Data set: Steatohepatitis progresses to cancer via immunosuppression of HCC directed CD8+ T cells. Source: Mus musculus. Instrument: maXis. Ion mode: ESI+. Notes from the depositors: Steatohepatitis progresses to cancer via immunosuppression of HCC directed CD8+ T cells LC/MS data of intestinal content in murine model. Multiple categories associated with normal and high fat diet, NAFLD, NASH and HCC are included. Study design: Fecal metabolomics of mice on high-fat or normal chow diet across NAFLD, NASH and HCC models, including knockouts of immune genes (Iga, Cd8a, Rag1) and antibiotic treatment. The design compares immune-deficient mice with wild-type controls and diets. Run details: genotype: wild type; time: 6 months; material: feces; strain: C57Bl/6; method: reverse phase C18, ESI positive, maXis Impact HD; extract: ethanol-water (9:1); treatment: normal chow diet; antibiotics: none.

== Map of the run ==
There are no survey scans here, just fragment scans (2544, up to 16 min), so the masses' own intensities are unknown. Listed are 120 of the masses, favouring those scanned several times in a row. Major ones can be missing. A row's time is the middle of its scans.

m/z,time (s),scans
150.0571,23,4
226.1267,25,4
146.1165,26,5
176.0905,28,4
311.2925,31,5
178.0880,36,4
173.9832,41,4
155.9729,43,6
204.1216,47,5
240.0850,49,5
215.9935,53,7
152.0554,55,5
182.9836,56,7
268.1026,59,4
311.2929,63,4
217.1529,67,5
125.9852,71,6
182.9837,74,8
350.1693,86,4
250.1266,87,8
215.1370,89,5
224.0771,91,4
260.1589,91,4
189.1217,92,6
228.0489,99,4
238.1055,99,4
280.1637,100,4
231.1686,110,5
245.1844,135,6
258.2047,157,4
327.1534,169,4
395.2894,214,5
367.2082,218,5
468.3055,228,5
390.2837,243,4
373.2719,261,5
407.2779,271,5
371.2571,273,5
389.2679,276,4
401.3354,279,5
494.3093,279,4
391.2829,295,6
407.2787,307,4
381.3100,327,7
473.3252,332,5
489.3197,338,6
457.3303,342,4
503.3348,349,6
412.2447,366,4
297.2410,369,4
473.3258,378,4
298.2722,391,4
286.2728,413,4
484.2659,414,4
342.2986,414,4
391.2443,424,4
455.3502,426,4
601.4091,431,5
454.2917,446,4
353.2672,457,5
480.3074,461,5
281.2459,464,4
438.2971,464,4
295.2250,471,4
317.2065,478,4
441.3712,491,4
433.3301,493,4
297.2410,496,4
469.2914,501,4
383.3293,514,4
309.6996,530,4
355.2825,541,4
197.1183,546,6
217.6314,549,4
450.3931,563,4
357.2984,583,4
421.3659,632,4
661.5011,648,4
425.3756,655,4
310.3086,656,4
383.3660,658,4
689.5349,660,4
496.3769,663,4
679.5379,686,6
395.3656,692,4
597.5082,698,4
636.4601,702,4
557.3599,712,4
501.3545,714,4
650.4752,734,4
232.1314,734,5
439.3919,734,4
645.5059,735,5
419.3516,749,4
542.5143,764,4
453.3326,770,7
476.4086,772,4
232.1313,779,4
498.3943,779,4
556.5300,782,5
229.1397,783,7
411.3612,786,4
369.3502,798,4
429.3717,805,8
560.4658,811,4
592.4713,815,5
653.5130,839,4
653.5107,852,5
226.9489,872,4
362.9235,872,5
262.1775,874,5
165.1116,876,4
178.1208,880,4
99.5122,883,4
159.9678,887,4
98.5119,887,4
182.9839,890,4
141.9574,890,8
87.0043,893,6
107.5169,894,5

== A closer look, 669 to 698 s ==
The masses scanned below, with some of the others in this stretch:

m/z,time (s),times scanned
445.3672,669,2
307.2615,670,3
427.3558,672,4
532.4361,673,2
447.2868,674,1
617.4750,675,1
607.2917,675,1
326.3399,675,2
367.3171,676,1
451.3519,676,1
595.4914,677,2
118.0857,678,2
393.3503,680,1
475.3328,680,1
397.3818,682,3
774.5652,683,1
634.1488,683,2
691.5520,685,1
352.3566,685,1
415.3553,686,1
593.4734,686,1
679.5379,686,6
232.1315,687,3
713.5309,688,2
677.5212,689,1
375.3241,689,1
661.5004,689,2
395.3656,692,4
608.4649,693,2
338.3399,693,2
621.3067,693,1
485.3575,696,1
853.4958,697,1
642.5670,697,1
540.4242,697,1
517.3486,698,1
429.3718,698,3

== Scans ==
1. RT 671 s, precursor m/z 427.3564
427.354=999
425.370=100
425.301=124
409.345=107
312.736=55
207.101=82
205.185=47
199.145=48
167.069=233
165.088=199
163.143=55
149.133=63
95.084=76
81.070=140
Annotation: Best ion formula, uncertain: C29H47O2+.

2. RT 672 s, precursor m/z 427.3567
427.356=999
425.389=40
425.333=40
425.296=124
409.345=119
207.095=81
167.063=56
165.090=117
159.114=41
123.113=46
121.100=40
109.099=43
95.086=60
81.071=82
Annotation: Fragments: 409.345 C29H45O+, 165.090 C10H13O2+, 109.099 C8H13+, 95.086 C7H11+. Best ion formula, uncertain: C29H47O2+.

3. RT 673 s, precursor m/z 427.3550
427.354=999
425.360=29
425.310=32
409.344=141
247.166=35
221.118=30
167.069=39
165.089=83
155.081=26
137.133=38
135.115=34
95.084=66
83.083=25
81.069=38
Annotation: Fragments: 409.344 C29H45O+, 165.089 C10H13O2+, 95.084 C7H11+, 81.069 C6H9+. Composition C29H47O2+; not identified further.

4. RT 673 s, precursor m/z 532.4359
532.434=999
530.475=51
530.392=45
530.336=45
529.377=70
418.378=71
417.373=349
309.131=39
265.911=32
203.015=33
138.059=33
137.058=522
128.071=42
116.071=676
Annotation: Ranked ion formulas (unconfirmed): C30H62NO4S+, score 0.25. Small ions: 116.071 C5H10NO2+.

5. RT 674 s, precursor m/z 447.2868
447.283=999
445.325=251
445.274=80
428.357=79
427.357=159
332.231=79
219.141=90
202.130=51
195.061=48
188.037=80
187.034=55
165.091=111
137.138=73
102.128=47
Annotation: Best ion formula, uncertain: C28H40NaO3+. This ion alone may not settle the call.

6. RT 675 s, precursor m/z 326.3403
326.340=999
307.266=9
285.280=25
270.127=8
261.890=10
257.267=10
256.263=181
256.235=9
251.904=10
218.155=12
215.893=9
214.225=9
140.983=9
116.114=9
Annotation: Likely amylamine-C16:0, CCCCCCCCCCCCCCCC(=O)NCCCCC or a close isomer (C21H43NO, [M+H]+). Likely class: Fatty Acyls.
Chance of each structure for C21H43NO [M+H]+:
- amylamine-C16:0, CCCCCCCCCCCCCCCC(=O)NCCCCC 0.10
- none of these 0.90

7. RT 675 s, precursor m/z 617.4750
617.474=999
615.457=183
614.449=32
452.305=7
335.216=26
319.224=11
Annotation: C36H66NaO6+; most likely C36H66O6 as [M+Na]+. No structure assigned.

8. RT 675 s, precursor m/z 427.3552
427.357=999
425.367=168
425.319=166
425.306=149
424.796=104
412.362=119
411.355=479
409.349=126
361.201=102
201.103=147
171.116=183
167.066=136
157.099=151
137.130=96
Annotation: Fragments: 171.116 C13H15+, 157.099 C12H13+. Composition C29H47O2+; not identified further.

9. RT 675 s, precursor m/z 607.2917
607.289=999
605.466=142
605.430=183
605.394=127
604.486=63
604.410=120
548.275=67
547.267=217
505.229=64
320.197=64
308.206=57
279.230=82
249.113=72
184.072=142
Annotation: Neutral losses: C2H4O2 to 547.267.

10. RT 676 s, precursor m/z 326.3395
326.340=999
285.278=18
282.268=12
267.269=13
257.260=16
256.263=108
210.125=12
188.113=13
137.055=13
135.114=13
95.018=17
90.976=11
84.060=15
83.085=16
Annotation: C21H44NO+; most likely C21H43NO as [M+H]+. No structure assigned.

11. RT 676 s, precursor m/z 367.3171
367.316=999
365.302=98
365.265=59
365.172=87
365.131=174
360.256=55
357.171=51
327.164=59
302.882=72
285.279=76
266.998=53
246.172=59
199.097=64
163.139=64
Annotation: Best ion formula, uncertain: C21H44NaO3+. This scan alone may not settle the call.

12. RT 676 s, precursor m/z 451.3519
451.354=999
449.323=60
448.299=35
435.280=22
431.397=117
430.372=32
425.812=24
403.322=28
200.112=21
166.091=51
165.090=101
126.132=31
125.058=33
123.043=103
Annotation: Best ion formula, uncertain: C29H48NaO2+. This ion alone may not settle the call.

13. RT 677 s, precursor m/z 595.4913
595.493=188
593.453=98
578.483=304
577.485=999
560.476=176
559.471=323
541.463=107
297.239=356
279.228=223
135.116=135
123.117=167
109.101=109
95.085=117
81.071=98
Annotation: Comes out with scan 7, and the two masses fit one molecule, C36H66O6, as [M+Na]+ there and [M+H]+ here. So this ion is probably C36H67O6+.

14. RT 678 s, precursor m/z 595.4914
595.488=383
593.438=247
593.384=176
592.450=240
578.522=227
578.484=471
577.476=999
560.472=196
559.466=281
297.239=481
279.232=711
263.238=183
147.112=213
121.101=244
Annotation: Appears at about the same time as scan 7, and together they fit one molecule, C36H66O6, as [M+Na]+ there and [M+H]+ here. So this ion is probably C36H67O6+.

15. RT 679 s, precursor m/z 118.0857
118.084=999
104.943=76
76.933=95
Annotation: Best ion formula, uncertain: C5H12NO2+. This scan alone may not settle the call.

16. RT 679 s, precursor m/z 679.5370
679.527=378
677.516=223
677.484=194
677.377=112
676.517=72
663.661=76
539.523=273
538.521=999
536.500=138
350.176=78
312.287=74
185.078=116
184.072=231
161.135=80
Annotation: Fragments: 536.500 C34H66NO3+, 312.287 C19H38NO2+, 184.072 C5H15NO4P+. Best ion formula, uncertain: C36H76N2O7P+.

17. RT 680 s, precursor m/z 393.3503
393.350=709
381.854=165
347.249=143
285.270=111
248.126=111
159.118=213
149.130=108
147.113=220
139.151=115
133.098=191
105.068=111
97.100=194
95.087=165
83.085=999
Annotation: Ranked ion formulas (unconfirmed): C29H45+, score 0.23. Small ions: 97.100 C7H13+, 83.085 C6H11+.

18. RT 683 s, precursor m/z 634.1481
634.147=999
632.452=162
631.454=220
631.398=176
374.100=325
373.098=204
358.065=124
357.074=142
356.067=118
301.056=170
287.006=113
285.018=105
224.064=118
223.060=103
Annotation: Best ion formula, uncertain: C39H24NO8+.

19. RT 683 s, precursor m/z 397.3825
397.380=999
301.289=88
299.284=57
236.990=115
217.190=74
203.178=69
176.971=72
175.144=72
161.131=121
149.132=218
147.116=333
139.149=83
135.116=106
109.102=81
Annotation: Composition C29H49+; not identified further.

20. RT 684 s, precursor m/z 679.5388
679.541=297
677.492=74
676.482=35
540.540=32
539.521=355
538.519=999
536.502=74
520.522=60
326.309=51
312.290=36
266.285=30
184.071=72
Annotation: Composition C36H76N2O7P+; not identified further. Likely class: Organic phosphoric acids and derivatives.

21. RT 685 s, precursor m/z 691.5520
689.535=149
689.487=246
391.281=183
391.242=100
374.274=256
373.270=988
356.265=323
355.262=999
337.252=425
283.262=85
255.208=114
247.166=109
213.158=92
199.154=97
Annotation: Best ion formula, uncertain: C42H75O7+. This scan alone may not settle the call.

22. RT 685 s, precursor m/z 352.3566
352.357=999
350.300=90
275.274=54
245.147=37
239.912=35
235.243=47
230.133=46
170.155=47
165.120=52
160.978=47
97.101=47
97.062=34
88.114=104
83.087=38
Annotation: Best ion formula, uncertain: C23H46NO+. This scan alone may not settle the call.

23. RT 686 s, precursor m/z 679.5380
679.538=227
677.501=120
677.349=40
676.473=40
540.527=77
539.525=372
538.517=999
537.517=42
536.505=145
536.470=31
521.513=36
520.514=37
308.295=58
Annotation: Peaks explained: 538.517 C34H68NO3+, 537.517 C35H69O3+. Tentatively the lipid PE-Cer 34:0;O3 (C36H75N2O7P, [M+H]+).

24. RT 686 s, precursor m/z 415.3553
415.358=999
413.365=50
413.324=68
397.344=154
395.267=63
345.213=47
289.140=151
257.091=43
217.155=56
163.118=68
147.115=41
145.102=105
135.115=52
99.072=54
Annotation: Peaks explained: 397.344 C28H45O+, 135.115 C10H15+. Best ion formula, uncertain: C28H47O2+.

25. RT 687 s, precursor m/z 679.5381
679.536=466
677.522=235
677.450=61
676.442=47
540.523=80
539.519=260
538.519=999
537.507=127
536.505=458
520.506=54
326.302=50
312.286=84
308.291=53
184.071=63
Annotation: Fragments: 520.506 C34H66NO2+, 326.302 C20H40NO2+, 312.286 C19H38NO2+, 308.291 C20H38NO+, 184.071 C5H15NO4P+. Composition C36H76N2O7P+; not identified further. Likely class: Organic phosphoric acids and derivatives.

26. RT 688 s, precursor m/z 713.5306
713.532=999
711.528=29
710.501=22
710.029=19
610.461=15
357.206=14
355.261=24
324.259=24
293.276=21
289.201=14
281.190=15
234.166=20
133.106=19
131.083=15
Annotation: Best ion formula, uncertain: C42H74NaO7+. This ion alone may not settle the call.

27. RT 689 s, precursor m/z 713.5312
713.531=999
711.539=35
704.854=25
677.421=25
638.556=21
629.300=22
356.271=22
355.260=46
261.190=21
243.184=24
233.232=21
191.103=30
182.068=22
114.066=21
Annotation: Best ion formula, uncertain: C42H74NaO7+. This ion alone may not settle the call.

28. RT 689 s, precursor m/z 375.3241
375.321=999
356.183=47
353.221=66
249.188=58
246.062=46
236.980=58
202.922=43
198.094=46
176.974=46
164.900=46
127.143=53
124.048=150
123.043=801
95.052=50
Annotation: Best ion formula, uncertain: C25H43O2+. This scan alone may not settle the call.

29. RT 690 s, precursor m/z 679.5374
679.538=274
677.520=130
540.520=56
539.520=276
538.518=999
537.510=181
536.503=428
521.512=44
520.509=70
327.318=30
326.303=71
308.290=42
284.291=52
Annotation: Fragment formulas: 538.518 C34H68NO3+, 536.503 C34H66NO3+, 326.303 C20H40NO2+, 284.291 C18H38NO+. [M+H]+ of PE-Cer 34:0;O3, C36H75N2O7P.

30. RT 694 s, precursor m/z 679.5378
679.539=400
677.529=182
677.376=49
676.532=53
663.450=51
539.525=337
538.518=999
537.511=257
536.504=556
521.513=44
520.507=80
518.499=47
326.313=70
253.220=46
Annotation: Assigned product ions: 538.518 C34H68NO3+, 520.507 C34H66NO2+. [M+H]+ of PE-Cer 34:0;O3, C36H75N2O7P.

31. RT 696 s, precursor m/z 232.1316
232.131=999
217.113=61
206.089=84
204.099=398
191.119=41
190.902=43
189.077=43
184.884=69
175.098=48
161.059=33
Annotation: Best ion formula, uncertain: C14H18NO2+. This spectrum alone may not be enough to confirm it.

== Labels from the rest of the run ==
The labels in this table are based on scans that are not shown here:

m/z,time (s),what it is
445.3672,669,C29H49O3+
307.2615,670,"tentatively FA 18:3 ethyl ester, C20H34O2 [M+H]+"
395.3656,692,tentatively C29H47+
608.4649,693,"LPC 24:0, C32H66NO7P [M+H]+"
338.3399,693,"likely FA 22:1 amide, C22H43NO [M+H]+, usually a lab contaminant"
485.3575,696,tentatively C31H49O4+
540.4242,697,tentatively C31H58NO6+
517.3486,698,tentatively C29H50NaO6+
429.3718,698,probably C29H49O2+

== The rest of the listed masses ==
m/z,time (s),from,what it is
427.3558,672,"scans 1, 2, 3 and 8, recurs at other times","tentatively C29H47O2+ (perhaps background, or a peak's tail)"
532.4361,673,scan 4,not assigned
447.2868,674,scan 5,tentatively C28H40NaO3+
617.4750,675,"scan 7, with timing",probably [M+Na]+ of the molecule that gives 595.4914 (C36H66O6)
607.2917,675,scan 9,not assigned
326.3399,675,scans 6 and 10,"likely amylamine-C16:0 or an isomer, C21H43NO [M+H]+, usually a lab contaminant"
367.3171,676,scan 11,tentatively C21H44NaO3+
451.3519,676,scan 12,tentatively C29H48NaO2+
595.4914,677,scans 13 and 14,probably C36H66O6 [M+H]+
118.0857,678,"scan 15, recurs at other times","tentatively C5H12NO2+ (perhaps background, or a peak's tail)"
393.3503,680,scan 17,not assigned
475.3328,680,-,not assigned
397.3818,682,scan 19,probably C29H49+
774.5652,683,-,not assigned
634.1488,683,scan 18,tentatively C39H24NO8+
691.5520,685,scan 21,tentatively C42H75O7+
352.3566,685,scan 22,tentatively C23H46NO+
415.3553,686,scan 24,tentatively C28H47O2+
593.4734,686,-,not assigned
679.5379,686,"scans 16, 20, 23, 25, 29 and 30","PE-Cer 34:0;O3, C36H75N2O7P [M+H]+"
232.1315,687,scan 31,tentatively C14H18NO2+
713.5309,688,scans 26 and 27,tentatively C42H74NaO7+
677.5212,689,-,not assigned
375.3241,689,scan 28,tentatively C25H43O2+
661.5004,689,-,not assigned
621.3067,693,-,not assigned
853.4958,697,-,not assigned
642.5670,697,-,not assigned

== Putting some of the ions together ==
- At 677 s, 2 masses probably come from one molecule, C36H66O6: 595.4914 [M+H]+ and 617.4750 [M+Na]+.